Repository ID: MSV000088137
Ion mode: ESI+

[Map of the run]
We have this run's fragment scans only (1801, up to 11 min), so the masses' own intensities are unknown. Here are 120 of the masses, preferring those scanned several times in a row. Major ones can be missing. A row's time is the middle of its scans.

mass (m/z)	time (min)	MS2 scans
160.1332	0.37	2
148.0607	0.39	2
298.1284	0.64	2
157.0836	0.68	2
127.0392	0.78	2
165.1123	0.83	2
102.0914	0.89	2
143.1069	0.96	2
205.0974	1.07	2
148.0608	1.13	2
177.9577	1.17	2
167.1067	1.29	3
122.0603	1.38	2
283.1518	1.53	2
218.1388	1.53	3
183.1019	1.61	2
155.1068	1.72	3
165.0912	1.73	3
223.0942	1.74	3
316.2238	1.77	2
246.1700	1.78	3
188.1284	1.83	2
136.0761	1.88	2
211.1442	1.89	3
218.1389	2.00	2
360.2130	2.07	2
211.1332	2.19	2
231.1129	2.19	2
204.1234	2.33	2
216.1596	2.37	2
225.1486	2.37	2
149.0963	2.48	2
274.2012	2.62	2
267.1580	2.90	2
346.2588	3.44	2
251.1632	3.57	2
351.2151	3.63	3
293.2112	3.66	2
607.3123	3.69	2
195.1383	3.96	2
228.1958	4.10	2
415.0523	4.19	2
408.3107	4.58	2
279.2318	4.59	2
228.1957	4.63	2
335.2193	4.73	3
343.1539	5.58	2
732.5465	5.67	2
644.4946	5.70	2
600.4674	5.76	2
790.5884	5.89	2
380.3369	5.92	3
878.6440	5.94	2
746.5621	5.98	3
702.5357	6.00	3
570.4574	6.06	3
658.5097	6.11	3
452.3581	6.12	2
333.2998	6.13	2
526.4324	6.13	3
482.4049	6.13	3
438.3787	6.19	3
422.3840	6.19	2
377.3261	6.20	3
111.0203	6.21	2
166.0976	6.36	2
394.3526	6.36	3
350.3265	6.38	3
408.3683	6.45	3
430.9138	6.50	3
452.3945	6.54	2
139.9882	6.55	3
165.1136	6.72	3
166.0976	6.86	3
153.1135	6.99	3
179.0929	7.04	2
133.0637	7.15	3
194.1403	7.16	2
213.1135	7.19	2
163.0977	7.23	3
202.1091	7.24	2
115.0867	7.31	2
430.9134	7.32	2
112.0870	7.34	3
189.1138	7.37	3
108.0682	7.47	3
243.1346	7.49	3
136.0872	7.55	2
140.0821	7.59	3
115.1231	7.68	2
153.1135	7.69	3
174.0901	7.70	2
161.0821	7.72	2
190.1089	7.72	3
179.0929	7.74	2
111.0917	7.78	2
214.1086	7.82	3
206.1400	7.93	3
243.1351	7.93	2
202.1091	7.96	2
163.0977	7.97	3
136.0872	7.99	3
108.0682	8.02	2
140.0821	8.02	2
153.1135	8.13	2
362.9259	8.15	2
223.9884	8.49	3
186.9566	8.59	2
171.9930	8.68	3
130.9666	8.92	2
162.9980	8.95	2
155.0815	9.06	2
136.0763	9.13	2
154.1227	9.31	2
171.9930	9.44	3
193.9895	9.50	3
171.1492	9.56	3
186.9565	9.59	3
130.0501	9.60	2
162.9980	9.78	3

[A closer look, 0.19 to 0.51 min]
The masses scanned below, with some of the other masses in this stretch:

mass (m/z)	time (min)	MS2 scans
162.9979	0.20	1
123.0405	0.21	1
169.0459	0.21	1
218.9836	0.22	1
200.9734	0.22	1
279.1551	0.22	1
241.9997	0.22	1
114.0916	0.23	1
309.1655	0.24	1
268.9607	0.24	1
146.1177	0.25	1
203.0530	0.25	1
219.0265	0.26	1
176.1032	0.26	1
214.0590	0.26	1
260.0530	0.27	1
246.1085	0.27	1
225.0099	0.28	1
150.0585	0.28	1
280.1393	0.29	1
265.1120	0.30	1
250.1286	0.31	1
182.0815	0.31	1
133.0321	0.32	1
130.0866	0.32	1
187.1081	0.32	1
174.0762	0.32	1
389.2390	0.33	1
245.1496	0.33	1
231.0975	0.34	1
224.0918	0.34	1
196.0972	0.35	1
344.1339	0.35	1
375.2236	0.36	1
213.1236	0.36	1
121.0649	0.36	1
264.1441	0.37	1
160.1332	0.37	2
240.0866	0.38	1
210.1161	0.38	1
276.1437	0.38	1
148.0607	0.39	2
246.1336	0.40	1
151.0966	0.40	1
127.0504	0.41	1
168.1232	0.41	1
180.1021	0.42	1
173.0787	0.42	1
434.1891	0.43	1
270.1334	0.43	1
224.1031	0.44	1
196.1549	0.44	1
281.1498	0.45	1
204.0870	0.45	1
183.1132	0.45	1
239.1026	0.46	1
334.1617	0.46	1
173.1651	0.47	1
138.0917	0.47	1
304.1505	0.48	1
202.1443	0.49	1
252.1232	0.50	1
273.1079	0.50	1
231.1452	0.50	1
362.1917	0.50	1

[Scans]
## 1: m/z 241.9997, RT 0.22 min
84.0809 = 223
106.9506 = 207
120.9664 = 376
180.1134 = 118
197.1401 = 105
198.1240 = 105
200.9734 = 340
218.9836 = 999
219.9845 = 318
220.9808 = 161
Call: Likely inorganic or metal-containing ion. Estimated probability 0.80.

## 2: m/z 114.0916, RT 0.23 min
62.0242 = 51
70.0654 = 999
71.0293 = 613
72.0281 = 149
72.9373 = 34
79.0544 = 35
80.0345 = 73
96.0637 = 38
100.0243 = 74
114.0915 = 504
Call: Ion C6H12NO+, likely [M+H]+ of C6H11NO; structure open. Estimated probability 0.73.
Ranked candidates for C6H13NO2 [M+H-H2O]+:
Aminocaproic acid, NCCCCCC(=O)O (0.06)
5-amino-6-methyloxan-2-ol, CC1OC(O)CCC1N (0.04)
not listed (0.90)
Annotated peaks:
70.0654: C4H8N+ loss of C2H4O
114.0915: C6H12NO+ (precursor)

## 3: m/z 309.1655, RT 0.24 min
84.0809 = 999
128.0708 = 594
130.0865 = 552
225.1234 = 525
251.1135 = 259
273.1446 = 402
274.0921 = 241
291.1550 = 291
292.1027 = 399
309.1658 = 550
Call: [M+H]+ of C12H24N2O7, probably fructosyl-lysine, NC(CCCCNCC(=O)C(O)C(O)C(O)CO)C(=O)O. Estimated probability 0.76.
Ranked candidates for C12H24N2O7 [M+H]+:
fructosyl-lysine, NC(CCCCNCC(=O)C(O)C(O)C(O)CO)C(=O)O (0.76)
not listed (0.24)
Annotated peaks:
84.0809: C5H10N+
128.0708: C6H10NO2+ loss of C6H15NO5
130.0865: C6H12NO2+ from *CCCCC(N)C(=O)O
225.1234: C11H17N2O3+
251.1135: C10H19O7+ loss of C2H6N2
273.1446: C12H21N2O5+ loss of 2 H2O
291.1550: C12H23N2O6+ loss of H2O
309.1658: C12H25N2O7+ (precursor)

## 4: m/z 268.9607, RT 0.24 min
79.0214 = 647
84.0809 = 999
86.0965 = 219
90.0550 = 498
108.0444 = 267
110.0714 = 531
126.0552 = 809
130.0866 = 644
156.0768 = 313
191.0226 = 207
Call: Formula: undetermined. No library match.

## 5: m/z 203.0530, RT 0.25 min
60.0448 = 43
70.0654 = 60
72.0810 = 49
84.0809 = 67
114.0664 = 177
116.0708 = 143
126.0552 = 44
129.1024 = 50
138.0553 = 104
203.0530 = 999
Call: By mass alone: 138.0553 C7H8NO2+, 126.0552 C6H8NO2+, 60.0448 C2H6NO+. Formula: undetermined. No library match.

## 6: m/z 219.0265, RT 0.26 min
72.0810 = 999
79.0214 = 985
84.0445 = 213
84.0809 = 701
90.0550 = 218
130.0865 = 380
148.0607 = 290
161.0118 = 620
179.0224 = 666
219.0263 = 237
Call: By mass alone: 90.0550 C3H8NO2+, 84.0445 C4H6NO+. Formula: undetermined. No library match.

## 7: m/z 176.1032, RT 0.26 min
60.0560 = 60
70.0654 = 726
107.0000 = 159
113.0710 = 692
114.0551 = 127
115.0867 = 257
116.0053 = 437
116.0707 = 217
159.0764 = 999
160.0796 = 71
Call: Level 3: C6H13N3O3 | [M+H]+ | Citrulline or isomer | C(CNC(N)=O)CC(N)C(=O)O.
Annotated peaks:
70.0654: C4H8N+ loss of C2H6N2O3
113.0710: C5H9N2O+ loss of CH5NO2
114.0551: C5H8NO2+ loss of CH6N2O
115.0867: C5H11N2O+ loss of CH3NO2
116.0707: C5H10NO2+ loss of CH4N2O
159.0764: C6H11N2O3+ loss of NH3

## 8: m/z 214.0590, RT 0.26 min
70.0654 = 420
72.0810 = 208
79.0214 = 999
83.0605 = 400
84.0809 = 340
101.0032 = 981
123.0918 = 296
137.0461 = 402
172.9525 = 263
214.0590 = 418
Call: Elutes with scan 7, and together they fit one molecule, C6H13N3O3, as [M+H]+ there and [M+K]+ here. So this ion is probably C6H13KN3O3+.

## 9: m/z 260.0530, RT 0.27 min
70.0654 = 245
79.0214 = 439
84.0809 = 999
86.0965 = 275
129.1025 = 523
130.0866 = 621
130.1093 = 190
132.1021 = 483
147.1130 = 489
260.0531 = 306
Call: Ion C8H15KNO6+, likely [M+K]+ of C8H15NO6; structure open. Another ion of the same compound would help confirm this. Estimated probability 0.71.
Annotated peaks:
70.0654: C4H8N+ loss of C4H7KO6
84.0809: C5H10N+ loss of C3H5KO6
86.0965: C5H12N+ loss of C3H3KO6
130.0866: C6H12NO2+ loss of C2H3KO4
132.1021: C6H14NO2+ loss of C2HKO4
260.0531: C8H15KNO6+ (precursor)

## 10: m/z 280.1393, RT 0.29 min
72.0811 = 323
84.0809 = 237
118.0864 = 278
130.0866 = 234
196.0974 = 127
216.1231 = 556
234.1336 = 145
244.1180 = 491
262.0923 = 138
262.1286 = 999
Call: Ion C11H22NO7+, likely [M+H]+ of C11H21NO7; structure open. Estimated probability 0.98.
Ranked candidates for C11H21NO7 [M+H]+:
N-(1-Deoxy-1-fructosyl)valine, CC(C)C(NCC1(O)OC(CO)C(O)C1O)C(=O)O (0.16)
CC(C)C(NCC(=O)C(O)C(O)C(O)CO)C(=O)O (0.08)
N-(1-deoxy-fructopyranos-1-yl)-valine betaine, CC(C)C(NCC1(O)OCC(O)C(O)C1O)C(=O)O (0.07)
not listed (0.69)
Annotated peaks:
72.0811: C4H10N+
84.0809: C5H10N+ loss of C6H12O7
118.0864: C5H12NO2+ loss of C6H10O5
130.0866: C6H12NO2+ loss of C5H10O5
196.0974: C10H14NO3+
216.1231: C10H18NO4+ loss of CH2O2 + H2O
234.1336: C10H20NO5+ loss of CH2O2
244.1180: C11H18NO5+ loss of 2 H2O
262.1286: C11H20NO6+ loss of H2O

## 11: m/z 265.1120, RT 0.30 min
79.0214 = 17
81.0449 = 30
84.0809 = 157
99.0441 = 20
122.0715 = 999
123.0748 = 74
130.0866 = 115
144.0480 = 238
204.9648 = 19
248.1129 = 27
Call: The ion is C12H17N4OS+. Estimated probability 1.00.
Annotated peaks:
84.0809: C5H10N+ loss of C7H7N3OS
122.0715: C6H8N3+ loss of C6H9NOS
144.0480: C6H10NOS+ loss of C6H7N3

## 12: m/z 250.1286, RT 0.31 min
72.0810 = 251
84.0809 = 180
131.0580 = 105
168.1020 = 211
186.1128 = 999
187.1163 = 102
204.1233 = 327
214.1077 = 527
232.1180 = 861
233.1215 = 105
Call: Ion C10H20NO6+, likely [M+H]+ of C10H19NO6; structure open. Estimated probability 0.99.
Ranked candidates for C10H19NO6 [M+H]+:
CC(C)C(NCC1(O)OCC(O)C1O)C(=O)O (in silico) (0.14)
CC(C)C(NCC(=O)C(O)C(O)CO)C(=O)O (0.13)
O=C(O)CCCCNCC1(O)OCC(O)C1O (0.04)
not listed (0.69)
Annotated peaks:
72.0810: C4H10N+ loss of C6H10O6
84.0809: C5H10N+ loss of C5H10O6
168.1020: C9H14NO2+
186.1128: C9H16NO3+ loss of CH2O2 + H2O
204.1233: C9H18NO4+ loss of CH2O2
214.1077: C10H16NO4+ loss of 2 H2O
232.1180: C10H18NO5+ loss of H2O

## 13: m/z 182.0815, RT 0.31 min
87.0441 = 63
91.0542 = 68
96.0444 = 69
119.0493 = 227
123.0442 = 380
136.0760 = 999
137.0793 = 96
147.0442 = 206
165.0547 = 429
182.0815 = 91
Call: Putatively Tyrosine (C9H11NO3, [M+H]+): NC(Cc1ccc(O)cc1)C(=O)O A positional isomer or stereoisomer could give the same spectrum.
Annotated peaks:
91.0542: C7H7+ loss of C2H5NO3
119.0493: C8H7O+ loss of CH5NO2
123.0442: C7H7O2+ loss of C2H5NO
136.0760: C8H10NO+ loss of CH2O2
147.0442: C9H7O2+ loss of H2O + NH3
165.0547: C9H9O3+ loss of NH3
182.0815: C9H12NO3+ (precursor)

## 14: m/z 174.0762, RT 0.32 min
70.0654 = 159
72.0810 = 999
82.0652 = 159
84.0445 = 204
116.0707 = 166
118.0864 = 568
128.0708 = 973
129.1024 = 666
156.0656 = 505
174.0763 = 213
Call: Ion C7H12NO4+, likely [M+H]+ of C7H11NO4; structure open. Estimated probability 0.81.
Annotated peaks:
70.0654: C4H8N+ loss of C3H4O4
72.0810: C4H10N+ loss of C3H2O4
82.0652: C5H8N+ loss of C2H4O4
84.0445: C4H6NO+ loss of C3H6O3
116.0707: C5H10NO2+ loss of C2H2O2
118.0864: C5H12NO2+ loss of C2O2
128.0708: C6H10NO2+ loss of CH2O2
156.0656: C7H10NO3+ loss of H2O
174.0763: C7H12NO4+ (precursor)

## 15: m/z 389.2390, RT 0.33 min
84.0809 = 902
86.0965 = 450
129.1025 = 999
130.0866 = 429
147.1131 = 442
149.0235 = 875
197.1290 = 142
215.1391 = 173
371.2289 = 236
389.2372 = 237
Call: [M+H]+ of C17H32N4O6; a weak lead is Lys-Glu-Ile, CCC(C)C(NC(=O)C(CCC(=O)O)NC(=O)C(N)CCCCN)C(=O)O or something close to it. This scan alone may not settle the call. Estimated probability 0.51.
Annotated peaks:
84.0809: C5H10N+
86.0965: C5H12N+
129.1025: C6H13N2O+
130.0866: C6H12NO2+
147.1131: C6H15N2O2+
149.0235: C8H5O3+
197.1290: C10H17N2O2+ loss of C7H16N2O4
215.1391: C10H19N2O3+ loss of C7H14N2O3
371.2289: C17H31N4O5+ loss of H2O
389.2372: C17H33N4O6+ (precursor)

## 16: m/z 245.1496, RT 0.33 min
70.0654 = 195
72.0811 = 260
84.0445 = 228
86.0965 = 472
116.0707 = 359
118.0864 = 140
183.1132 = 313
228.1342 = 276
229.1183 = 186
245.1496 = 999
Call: Ion C11H21N2O4+, likely [M+H]+ of C11H20N2O4; structure open. Estimated probability 0.75. Class: Carboxylic acids and derivatives.
Annotated peaks:
70.0654: C4H8N+ loss of C7H13NO4
72.0811: C4H10N+ loss of C7H11NO4
84.0445: C4H6NO+ loss of C7H15NO3
86.0965: C5H12N+ loss of C6H9NO4
116.0707: C5H10NO2+ loss of C6H11NO2
118.0864: C5H12NO2+ loss of C6H9NO2
183.1132: C9H15N2O2+ loss of C2H6O2
229.1183: C10H17N2O4+ loss of CH4
245.1496: C11H21N2O4+ (precursor)

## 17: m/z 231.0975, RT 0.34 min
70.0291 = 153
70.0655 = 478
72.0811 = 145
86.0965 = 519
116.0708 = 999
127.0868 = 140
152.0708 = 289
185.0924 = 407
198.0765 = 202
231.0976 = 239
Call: [M+H]+ of C9H14N2O5; a weak lead is Aspartyl-proline, NC(CC(=O)O)C(=O)N1CCCC1C(=O)O or something close to it. Estimated probability 0.50.
Ranked candidates for C9H14N2O5 [M+H]+:
Aspartyl-proline, NC(CC(=O)O)C(=O)N1CCCC1C(=O)O (0.36)
not listed (0.64)
Annotated peaks:
70.0291: C3H4NO+ loss of C6H11NO4
70.0655: C4H8N+ loss of C5H7NO5
72.0811: C4H10N+ loss of C5H5NO5
86.0965: C5H12N+ loss of C4H3NO5
116.0708: C5H10NO2+ loss of C4H5NO3
127.0868: C6H11N2O+ loss of C3H4O4
152.0708: C8H10NO2+ loss of CH5NO3
185.0924: C8H13N2O3+ loss of CH2O2
231.0976: C9H15N2O5+ (precursor)

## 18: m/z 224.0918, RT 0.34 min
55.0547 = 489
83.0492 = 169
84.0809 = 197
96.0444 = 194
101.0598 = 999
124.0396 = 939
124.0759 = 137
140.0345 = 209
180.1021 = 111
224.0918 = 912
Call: Ion C11H14NO4+, likely [M]+ of C11H14NO4; structure open. Estimated probability 0.79.
Ranked candidates for C11H14NO4 [M]+:
O=C(O)CCCC[n+]1cccc(C(=O)O)c1 (in silico) (0.16)
not listed (0.84)
Annotated peaks:
55.0547: C4H7+ loss of C7H7NO4
83.0492: C5H7O+ loss of C6H7NO3
84.0809: C5H10N+ loss of C6H4O4
96.0444: C5H6NO+ loss of C6H8O3
101.0598: C5H9O2+ loss of C6H5NO2
124.0396: C6H6NO2+ loss of C5H8O2
124.0759: C7H10NO+ loss of C4H4O3
140.0345: C6H6NO3+ loss of C5H8O
180.1021: C10H14NO2+ loss of CO2
224.0918: C11H14NO4+ (precursor)

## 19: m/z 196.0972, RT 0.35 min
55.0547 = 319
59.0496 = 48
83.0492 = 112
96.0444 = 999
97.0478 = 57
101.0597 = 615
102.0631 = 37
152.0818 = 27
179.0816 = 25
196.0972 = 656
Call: The ion is C10H14NO3+. Estimated probability 0.99.
Ranked candidates for C10H13NO3 [M+H]+:
5-(4-oxo-1-pyridinyl)pentanoic acid, O=C(O)CCCCn1ccc(=O)cc1 (0.14)
O=C([O-])CCCC[n+]1cccc(O)c1 (in silico) (0.03)
not listed (0.83)
Annotated peaks:
55.0547: C4H7+ loss of C6H7NO3
59.0496: C3H7O+ loss of C7H7NO2
83.0492: C5H7O+ loss of C5H7NO2
96.0444: C5H6NO+ loss of C5H8O2
101.0597: C5H9O2+ loss of C5H5NO
196.0972: C10H14NO3+ (precursor)

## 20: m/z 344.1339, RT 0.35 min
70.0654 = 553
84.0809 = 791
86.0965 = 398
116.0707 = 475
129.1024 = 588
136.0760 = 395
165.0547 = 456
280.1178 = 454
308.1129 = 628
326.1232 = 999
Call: [M+H]+ of C15H21NO8; probably N-Fructosyl tyrosine, O=C(O)C(Cc1ccc(O)cc1)NCC1(O)OC(CO)C(O)C1O or a near isomer. Estimated probability 0.85.
Ranked candidates for C15H21NO8 [M+H]+:
N-Fructosyl tyrosine, O=C(O)C(Cc1ccc(O)cc1)NCC1(O)OC(CO)C(O)C1O (0.26)
N-(1-deoxy-fructopyranos-1-yl)-tyrosine betaine, O=C(O)C(Cc1ccc(O)cc1)NCC1(O)OCC(O)C(O)C1O (0.15)
O=C(O)C(Cc1ccc(O)cc1)NCC(=O)C(O)C(O)C(O)CO (0.03)
not listed (0.56)
Annotated peaks:
70.0654: C4H8N+
84.0809: C5H10N+
86.0965: C5H12N+
116.0707: C5H10NO2+
136.0760: C8H10NO+
165.0547: C9H9O3+ loss of C6H13NO5
280.1178: C14H18NO5+ loss of CH2O2 + H2O
308.1129: C15H18NO6+ loss of 2 H2O
326.1232: C15H20NO7+ loss of H2O

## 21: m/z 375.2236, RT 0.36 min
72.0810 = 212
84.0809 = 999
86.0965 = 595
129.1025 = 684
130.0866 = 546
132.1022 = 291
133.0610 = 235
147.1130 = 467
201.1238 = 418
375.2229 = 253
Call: Ion C16H31N4O6+, likely [M+H]+ of C16H30N4O6; structure open. Estimated probability 0.89.
Ranked candidates for C16H30N4O6 [M+H]+:
aspartylleucyllysine, CC(C)CC(NC(=O)C(N)CC(=O)O)C(=O)NC(CCCCN)C(=O)O (0.27)
aspartylisoleucyllysine, CCC(C)C(NC(=O)C(N)CC(=O)O)C(=O)NC(CCCCN)C(=O)O (0.06)
leucylaspartyllysine, CC(C)CC(N)C(=O)NC(CC(=O)O)C(=O)NC(CCCCN)C(=O)O (0.04)
not listed (0.63)
Annotated peaks:
72.0810: C4H10N+
84.0809: C5H10N+
86.0965: C5H12N+
129.1025: C6H13N2O+
130.0866: C6H12NO2+
132.1022: C6H14NO2+
133.0610: C4H9N2O3+
147.1130: C6H15N2O2+
201.1238: C9H17N2O3+ loss of C7H14N2O3
375.2229: C16H31N4O6+ (precursor)

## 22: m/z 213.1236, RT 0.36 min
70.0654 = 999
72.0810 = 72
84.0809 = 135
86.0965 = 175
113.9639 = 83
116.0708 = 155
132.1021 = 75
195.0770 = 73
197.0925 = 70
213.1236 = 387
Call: Ion C10H17N2O3+, likely [M+H]+ of C10H16N2O3; structure open. Estimated probability 0.98.
Ranked candidates for C10H16N2O3 [M+H]+:
Pro-Pro, O=C(O)C1CCCN1C(=O)C1CCCN1 (0.44)
not listed (0.56)
Annotated peaks:
70.0654: C4H8N+ loss of C6H9NO3
72.0810: C4H10N+ loss of C6H7NO3
84.0809: C5H10N+ loss of C5H7NO3
86.0965: C5H12N+ loss of C5H5NO3
116.0708: C5H10NO2+ loss of C5H7NO
132.1021: C6H14NO2+ loss of C4H3NO
197.0925: C9H13N2O3+ loss of CH4
213.1236: C10H17N2O3+ (precursor)

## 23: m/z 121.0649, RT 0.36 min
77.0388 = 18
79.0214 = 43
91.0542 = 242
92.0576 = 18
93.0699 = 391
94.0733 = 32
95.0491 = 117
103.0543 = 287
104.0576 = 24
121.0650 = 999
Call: The ion is C8H9O+. Estimated probability 1.00.
Annotated peaks:
77.0388: C6H5+ loss of C2H4O
91.0542: C7H7+ loss of CH2O
93.0699: C7H9+ loss of CO
95.0491: C6H7O+ loss of C2H2
103.0543: C8H7+ loss of H2O
121.0650: C8H9O+ (precursor)

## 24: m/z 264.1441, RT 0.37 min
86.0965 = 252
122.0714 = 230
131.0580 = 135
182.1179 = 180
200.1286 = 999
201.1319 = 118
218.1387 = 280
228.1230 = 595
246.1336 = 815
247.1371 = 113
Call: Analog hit: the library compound | CC(C)CC(NC(C=O)C(O)C(O)C(O)CO)C(=O)O | [M+H]+ | delta -30.0106 | -CH2O. Formula C11H21NO6, [M+H]+. The formula is firmer than the structure.
Annotated peaks:
86.0965: C5H12N+ loss of C6H10O6
182.1179: C10H16NO2+
200.1286: C10H18NO3+ loss of CH2O2 + H2O
218.1387: C10H20NO4+ loss of CH2O2
228.1230: C11H18NO4+ loss of 2 H2O
246.1336: C11H20NO5+ loss of H2O

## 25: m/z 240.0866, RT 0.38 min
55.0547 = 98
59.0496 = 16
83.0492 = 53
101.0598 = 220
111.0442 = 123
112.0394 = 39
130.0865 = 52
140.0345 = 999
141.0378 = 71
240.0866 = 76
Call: Ion C11H14NO5+, likely [M+H]+ of C11H13NO5; structure open. Estimated probability 0.94.
Annotated peaks:
55.0547: C4H7+ loss of C7H7NO5
83.0492: C5H7O+ loss of C6H7NO4
101.0598: C5H9O2+ loss of C6H5NO3
111.0442: C6H7O2+ loss of C5H7NO3
140.0345: C6H6NO3+ loss of C5H8O2
240.0866: C11H14NO5+ (precursor)

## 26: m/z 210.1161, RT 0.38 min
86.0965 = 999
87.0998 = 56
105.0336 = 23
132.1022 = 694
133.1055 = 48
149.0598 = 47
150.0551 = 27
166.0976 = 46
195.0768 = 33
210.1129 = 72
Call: Tentative formulas, best first: C8H20NO3S+ 0.51. If right, neutral C8H19NO3S, [M+H]+. Assuming C8H20NO3S+: assigned product ions: 132.1022 C6H14NO2+, 86.0965 C5H12N+. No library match.

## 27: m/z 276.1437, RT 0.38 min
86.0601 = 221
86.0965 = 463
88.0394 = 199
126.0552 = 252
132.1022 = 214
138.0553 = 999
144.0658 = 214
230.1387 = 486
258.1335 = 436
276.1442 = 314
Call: The ion is C12H22NO6+. This scan alone may not settle the call. Estimated probability 0.91.
Annotated peaks:
86.0601: C4H8NO+ loss of C8H14O5
86.0965: C5H12N+ loss of C7H10O6
88.0394: C3H6NO2+ loss of C9H16O4
126.0552: C6H8NO2+ loss of C6H14O4
132.1022: C6H14NO2+ loss of C6H8O4
138.0553: C7H8NO2+
144.0658: C6H10NO3+ loss of C6H12O3
230.1387: C11H20NO4+ loss of CH2O2
258.1335: C12H20NO5+ loss of H2O
276.1442: C12H22NO6+ (precursor)

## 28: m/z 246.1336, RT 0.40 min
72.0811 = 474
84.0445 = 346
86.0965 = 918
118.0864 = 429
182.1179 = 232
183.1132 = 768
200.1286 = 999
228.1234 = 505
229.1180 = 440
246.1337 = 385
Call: Comes out with scan 24, and together they fit one molecule, C11H21NO6, as [M+H]+ there and [M+H-H2O]+ here. So this ion is probably C11H20NO5+.
Annotated peaks:
72.0811: C4H10N+ loss of C7H10O5
84.0445: C4H6NO+ loss of C7H14O4
86.0965: C5H12N+ loss of C6H8O5
118.0864: C5H12NO2+ loss of C6H8O3
182.1179: C10H16NO2+ loss of CH2O2 + H2O
200.1286: C10H18NO3+ loss of CH2O2
228.1234: C11H18NO4+ loss of H2O
246.1337: C11H20NO5+ (precursor)

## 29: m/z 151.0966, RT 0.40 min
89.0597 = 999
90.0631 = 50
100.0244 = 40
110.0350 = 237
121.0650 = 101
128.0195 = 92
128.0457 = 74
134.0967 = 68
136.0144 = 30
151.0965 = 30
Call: Ion C6H15O4+, likely [M+H]+ of C6H14O4; structure open. This scan alone may not settle the call. Estimated probability 0.92.
Ranked candidates for C6H14O4 [M+H]+:
Triethylene glycol, OCCOCCOCCO (0.47)
not listed (0.53)
Annotated peaks:
89.0597: C4H9O2+ loss of C2H6O2
151.0965: C6H15O4+ (precursor)

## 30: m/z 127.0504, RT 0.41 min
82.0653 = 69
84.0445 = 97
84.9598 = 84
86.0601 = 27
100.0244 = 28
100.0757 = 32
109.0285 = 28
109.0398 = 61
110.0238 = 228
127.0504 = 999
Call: [M+H]+ of C5H6N2O2, probably Thymine, Cc1cnc(O)nc1O. Estimated probability 0.85.
Ranked candidates for C5H6N2O2 [M+H]+:
Thymine, Cc1cnc(O)nc1O (0.85)
not listed (0.15)
Annotated peaks:
84.0445: C4H6NO+ loss of HNCO
109.0398: C5H5N2O+ loss of H2O
110.0238: C5H4NO2+ loss of NH3
127.0504: C5H7N2O2+ (precursor)

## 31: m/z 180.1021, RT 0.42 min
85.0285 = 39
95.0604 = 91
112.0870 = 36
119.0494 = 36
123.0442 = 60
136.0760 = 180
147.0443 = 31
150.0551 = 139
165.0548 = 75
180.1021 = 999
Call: The ion is C10H14NO2+. Possibly formed in the source. Estimated probability 1.00.
Annotated peaks:
85.0285: C4H5O2+ loss of C6H9N
119.0494: C8H7O+ loss of C2H7NO
123.0442: C7H7O2+ loss of C3H7N
136.0760: C8H10NO+ loss of C2H4O
150.0551: C8H8NO2+ loss of C2H6
180.1021: C10H14NO2+ (precursor)

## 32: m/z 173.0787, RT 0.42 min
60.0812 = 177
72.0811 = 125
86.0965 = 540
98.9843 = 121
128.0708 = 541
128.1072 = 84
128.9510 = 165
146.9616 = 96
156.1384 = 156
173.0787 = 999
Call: Elutes with scan 29, and together they fit one molecule, C6H14O4, as [M+H]+ there and [M+Na]+ here. Without that clue: Likely inorganic or metal-containing ion. This scan alone may not settle the call. Estimated probability 0.78.

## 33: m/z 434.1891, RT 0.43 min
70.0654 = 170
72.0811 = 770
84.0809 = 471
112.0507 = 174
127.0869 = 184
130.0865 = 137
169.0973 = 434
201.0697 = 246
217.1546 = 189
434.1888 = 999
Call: Ion C17H32N5O4S2+, likely [M+H]+ of C17H31N5O4S2; structure open. This scan alone may not settle the call. Estimated probability 0.81.
Annotated peaks:
70.0654: C4H8N+
72.0811: C4H10N+
84.0809: C5H10N+
112.0507: C4H6N3O+
127.0869: C6H11N2O+
130.0865: C6H12NO2+
169.0973: C8H13N2O2+
217.1546: C10H21N2O3+
434.1888: C17H32N5O4S2+ (precursor)

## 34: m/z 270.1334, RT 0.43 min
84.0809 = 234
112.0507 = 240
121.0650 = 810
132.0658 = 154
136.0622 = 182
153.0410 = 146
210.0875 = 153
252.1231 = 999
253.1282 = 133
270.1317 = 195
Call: Tentative composition C13H20NO5+. This scan alone may not settle the call. Estimated probability 0.73.
Annotated peaks:
84.0809: C5H10N+ loss of C8H10O5
121.0650: C8H9O+ loss of C5H11NO4
132.0658: C5H10NO3+ loss of C8H10O2
252.1231: C13H18NO4+ loss of H2O
270.1317: C13H20NO5+ (precursor)

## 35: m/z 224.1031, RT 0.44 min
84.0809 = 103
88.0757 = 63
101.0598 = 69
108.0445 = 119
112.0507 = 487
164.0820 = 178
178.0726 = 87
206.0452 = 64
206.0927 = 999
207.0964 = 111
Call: The ion is C10H14N3O3+. Estimated probability 0.97.
Annotated peaks:
84.0809: C5H10N+ loss of C5H4N2O3
88.0757: C4H10NO+ loss of C6H4N2O2
101.0598: C5H9O2+ loss of C5H5N3O
108.0445: C6H6NO+ loss of C4H8N2O2
112.0507: C4H6N3O+ loss of C6H8O2
164.0820: C8H10N3O+ loss of C2H4O2
206.0927: C10H12N3O2+ loss of H2O

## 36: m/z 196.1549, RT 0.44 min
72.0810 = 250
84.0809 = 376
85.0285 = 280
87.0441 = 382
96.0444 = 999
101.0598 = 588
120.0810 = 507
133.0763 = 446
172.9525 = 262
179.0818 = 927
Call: Formula: undetermined. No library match.

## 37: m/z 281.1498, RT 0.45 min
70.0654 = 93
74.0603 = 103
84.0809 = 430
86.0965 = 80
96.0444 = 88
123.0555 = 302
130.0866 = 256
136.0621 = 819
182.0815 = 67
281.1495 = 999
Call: Ion C14H21N2O4+, likely [M+H]+ of C14H20N2O4; structure open. This scan alone may not settle the call. Estimated probability 0.82.
Ranked candidates for C14H20N2O4 [M+H]+:
Val-Tyr, CC(C)C(N)C(=O)NC(Cc1ccc(O)cc1)C(=O)O (0.17)
Tyrosyl-Valine, CC(C)C(NC(=O)C(N)Cc1ccc(O)cc1)C(=O)O (0.09)
not listed (0.74)
Annotated peaks:
70.0654: C4H8N+
74.0603: C3H8NO+
84.0809: C5H10N+ loss of C9H11NO4
86.0965: C5H12N+ loss of C9H9NO4
96.0444: C5H6NO+ loss of C9H15NO3
123.0555: C6H7N2O+ loss of C8H14O3
130.0866: C6H12NO2+ loss of C8H9NO2
182.0815: C9H12NO3+ loss of C5H9NO
281.1495: C14H21N2O4+ (precursor)

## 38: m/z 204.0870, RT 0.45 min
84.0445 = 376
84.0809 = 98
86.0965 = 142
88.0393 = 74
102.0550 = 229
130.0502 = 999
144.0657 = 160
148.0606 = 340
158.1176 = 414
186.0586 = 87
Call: [M+H]+ of C8H13NO5; a weak lead is 2-(propanoylamino)pentanedioic acid, CCC(=O)NC(CCC(=O)O)C(=O)O or something close to it. Estimated probability 0.59.
Ranked candidates for C8H13NO5 [M+H]+:
2-(propanoylamino)pentanedioic acid, CCC(=O)NC(CCC(=O)O)C(=O)O (0.42)
not listed (0.58)
Annotated peaks:
84.0445: C4H6NO+ loss of C4H8O4
84.0809: C5H10N+ loss of C3H4O5
86.0965: C5H12N+ loss of C3H2O5
88.0393: C3H6NO2+ loss of C5H8O3
102.0550: C4H8NO2+ loss of C4H6O3
130.0502: C5H8NO3+ loss of C3H6O2
144.0657: C6H10NO3+ loss of C2H4O2
148.0606: C5H10NO4+ loss of C3H4O

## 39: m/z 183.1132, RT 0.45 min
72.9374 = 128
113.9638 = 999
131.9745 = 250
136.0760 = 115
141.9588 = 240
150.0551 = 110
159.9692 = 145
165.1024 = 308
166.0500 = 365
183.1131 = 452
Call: Tentative composition C9H15N2O2+. Another ion of the same compound would help confirm this. Some main peaks are unassigned, so the spectrum may be mixed.

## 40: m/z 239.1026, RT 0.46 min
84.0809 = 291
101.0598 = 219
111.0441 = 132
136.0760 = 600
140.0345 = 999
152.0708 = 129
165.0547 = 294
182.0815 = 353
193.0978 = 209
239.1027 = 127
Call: [M+H]+ of C11H14N2O4; a weak lead is Gly-Tyr, NCC(=O)NC(Cc1ccc(O)cc1)C(=O)O or something close to it. Estimated probability 0.63.
Annotated peaks:
84.0809: C5H10N+ loss of C6H5NO4
101.0598: C5H9O2+ loss of C6H6N2O2
111.0441: C6H7O2+ loss of C5H8N2O2
136.0760: C8H10NO+ loss of C3H5NO3
140.0345: C6H6NO3+ loss of C5H9NO
152.0708: C8H10NO2+ loss of C3H5NO2
165.0547: C9H9O3+ loss of C2H6N2O
182.0815: C9H12NO3+ loss of C2H3NO
193.0978: C10H13N2O2+ loss of CH2O2
239.1027: C11H15N2O4+ (precursor)

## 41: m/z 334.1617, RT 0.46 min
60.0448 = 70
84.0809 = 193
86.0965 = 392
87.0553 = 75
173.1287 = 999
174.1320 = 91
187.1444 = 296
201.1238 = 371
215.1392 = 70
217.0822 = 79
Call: Ion C13H24N3O7+, likely [M+H]+ of C13H23N3O7; structure open. Estimated probability 0.98.
Annotated peaks:
60.0448: C2H6NO+
84.0809: C5H10N+
86.0965: C5H12N+
87.0553: C3H7N2O+
173.1287: C8H17N2O2+ loss of C5H7NO5
187.1444: C9H19N2O2+ loss of C4H5NO5
201.1238: C9H17N2O3+ loss of C4H7NO4
215.1392: C10H19N2O3+ loss of C3H5NO4
217.0822: C8H13N2O5+ loss of C5H11NO2

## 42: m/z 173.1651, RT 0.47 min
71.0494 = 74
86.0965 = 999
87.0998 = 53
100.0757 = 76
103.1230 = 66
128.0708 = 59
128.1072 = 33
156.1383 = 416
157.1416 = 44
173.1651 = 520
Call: Ion C9H21N2O+, likely [M+H]+ of C9H20N2O; structure open. Estimated probability 0.99.
Ranked candidates for C9H20N2O [M+H]+:
N-(5-aminopentyl)butanamide, CCCC(=O)NCCCCCN (in silico) (0.11)
N-(5-aminopentyl)-2-methylpropanamide, CC(C)C(=O)NCCCCCN (0.05)
not listed (0.84)
Annotated peaks:
71.0494: C4H7O+ loss of C5H14N2
86.0965: C5H12N+ loss of C4H9NO
100.0757: C5H10NO+ loss of C4H11N
103.1230: C5H15N2+ loss of C4H6O
156.1383: C9H18NO+ loss of NH3
173.1651: C9H21N2O+ (precursor)

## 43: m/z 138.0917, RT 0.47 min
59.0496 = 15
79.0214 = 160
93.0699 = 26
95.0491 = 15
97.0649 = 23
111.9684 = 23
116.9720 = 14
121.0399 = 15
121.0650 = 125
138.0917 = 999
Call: Tentative composition C8H12NO+. This scan alone may not settle the call.

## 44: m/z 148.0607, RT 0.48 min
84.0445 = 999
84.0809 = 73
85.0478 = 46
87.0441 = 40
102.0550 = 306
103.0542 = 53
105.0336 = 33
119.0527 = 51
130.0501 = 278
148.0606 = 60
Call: Putatively glutamic acid (C5H9NO4, [M+H]+): C(CC(N)C(=O)O)C(=O)O.
Annotated peaks:
84.0445: C4H6NO+ loss of CH2O2 + H2O
102.0550: C4H8NO2+ loss of CH2O2
130.0501: C5H8NO3+ loss of H2O
148.0606: C5H10NO4+ (precursor)

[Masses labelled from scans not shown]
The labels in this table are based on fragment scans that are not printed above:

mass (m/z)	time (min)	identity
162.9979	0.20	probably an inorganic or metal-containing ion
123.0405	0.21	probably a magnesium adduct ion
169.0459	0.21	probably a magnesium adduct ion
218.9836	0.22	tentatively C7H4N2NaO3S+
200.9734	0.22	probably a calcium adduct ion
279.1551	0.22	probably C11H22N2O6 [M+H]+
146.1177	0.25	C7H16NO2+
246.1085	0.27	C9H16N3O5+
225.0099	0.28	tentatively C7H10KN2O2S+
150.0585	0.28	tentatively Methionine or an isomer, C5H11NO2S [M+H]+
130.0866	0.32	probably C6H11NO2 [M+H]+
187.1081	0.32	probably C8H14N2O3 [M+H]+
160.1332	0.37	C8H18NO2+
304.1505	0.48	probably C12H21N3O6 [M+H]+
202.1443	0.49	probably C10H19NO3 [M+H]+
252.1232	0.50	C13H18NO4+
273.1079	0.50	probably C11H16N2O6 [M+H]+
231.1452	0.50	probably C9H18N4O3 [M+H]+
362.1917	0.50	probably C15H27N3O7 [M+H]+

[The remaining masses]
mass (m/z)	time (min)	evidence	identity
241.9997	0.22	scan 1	probably an inorganic or metal-containing ion
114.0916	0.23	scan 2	probably C6H11NO [M+H]+
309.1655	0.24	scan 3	likely fructosyl-lysine, C12H24N2O7 [M+H]+
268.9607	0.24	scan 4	unknown
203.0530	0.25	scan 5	unknown
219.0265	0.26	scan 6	unknown
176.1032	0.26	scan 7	tentatively Citrulline or an isomer, C6H13N3O3 [M+H]+
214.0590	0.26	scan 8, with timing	probably [M+K]+ of the molecule that gives 176.1032 (tentatively Citrulline or an isomer)
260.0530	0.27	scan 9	probably C8H15NO6 [M+K]+
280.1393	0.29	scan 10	probably C11H21NO7 [M+H]+
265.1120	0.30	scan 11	C12H17N4OS+
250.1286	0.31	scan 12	probably C10H19NO6 [M+H]+
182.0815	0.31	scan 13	putatively Tyrosine, C9H11NO3 [M+H]+
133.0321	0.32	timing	probably [M+H-NH3]+ of the molecule that gives 150.0585 (tentatively Methionine or an isomer)
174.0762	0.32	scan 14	probably C7H11NO4 [M+H]+
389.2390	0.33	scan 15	tentatively Lys-Glu-Ile or an isomer, C17H32N4O6 [M+H]+
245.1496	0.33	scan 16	probably C11H20N2O4 [M+H]+
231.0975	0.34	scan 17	tentatively Aspartyl-proline or an isomer, C9H14N2O5 [M+H]+
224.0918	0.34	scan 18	probably C11H14NO4 [M]+
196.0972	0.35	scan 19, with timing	probably [M+H-NH3]+ of the molecule that gives 213.1236 (C10H16N2O3)
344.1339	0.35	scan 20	likely N-Fructosyl tyrosine or an isomer, C15H21NO8 [M+H]+
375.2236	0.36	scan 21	probably C16H30N4O6 [M+H]+
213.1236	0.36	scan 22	probably C10H16N2O3 [M+H]+
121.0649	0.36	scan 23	C8H9O+
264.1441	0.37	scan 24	probably C11H21NO6 [M+H]+
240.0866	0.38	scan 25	probably C11H13NO5 [M+H]+
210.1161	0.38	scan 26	unknown
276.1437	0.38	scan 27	probably C12H22NO6+
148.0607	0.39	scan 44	putatively glutamic acid, C5H9NO4 [M+H]+
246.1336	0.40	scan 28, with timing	probably [M+H-H2O]+ of the molecule that gives 264.1441 (C11H21NO6)
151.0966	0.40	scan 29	probably C6H14O4 [M+H]+
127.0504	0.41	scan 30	likely Thymine, C5H6N2O2 [M+H]+
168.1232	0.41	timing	probably [M+NH4]+ of the molecule that gives 151.0966 (C6H14O4)
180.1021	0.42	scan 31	C10H14NO2+
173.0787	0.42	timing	probably [M+Na]+ of the molecule that gives 151.0966 (C6H14O4)
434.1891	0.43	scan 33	probably C17H31N5O4S2 [M+H]+
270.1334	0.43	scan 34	tentatively C13H20NO5+
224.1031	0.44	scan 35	C10H14N3O3+
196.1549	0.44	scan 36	unknown
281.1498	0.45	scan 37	probably C14H20N2O4 [M+H]+
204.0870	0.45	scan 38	tentatively 2-(propanoylamino)pentanedioic acid or an isomer, C8H13NO5 [M+H]+
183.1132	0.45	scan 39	tentatively C9H15N2O2+ (the spectrum may be mixed)
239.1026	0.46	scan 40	tentatively Gly-Tyr or an isomer, C11H14N2O4 [M+H]+
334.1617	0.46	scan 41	probably C13H23N3O7 [M+H]+
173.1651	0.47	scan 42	probably C9H20N2O [M+H]+
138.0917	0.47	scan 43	tentatively C8H12NO+

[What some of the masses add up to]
- At 0.26 min, 2 masses probably come from one molecule, tentatively Citrulline or an isomer (C6H13N3O3): 176.1032 [M+H]+ and 214.0590 [M+K]+.
- At 0.28 min, 2 masses probably come from one molecule, tentatively Methionine or an isomer (C5H11NO2S): 150.0585 [M+H]+ and 133.0321 [M+H-NH3]+.
- At 0.36 min, 2 masses probably come from one molecule, C10H16N2O3: 213.1236 [M+H]+ and 196.0972 [M+H-NH3]+.
- At 0.37 min, 2 masses probably come from one molecule, C11H21NO6: 264.1441 [M+H]+ and 246.1336 [M+H-H2O]+.
- At 0.40 min, 3 masses probably come from one molecule, C6H14O4: 151.0966 [M+H]+, 173.0787 [M+Na]+ and 168.1232 [M+NH4]+.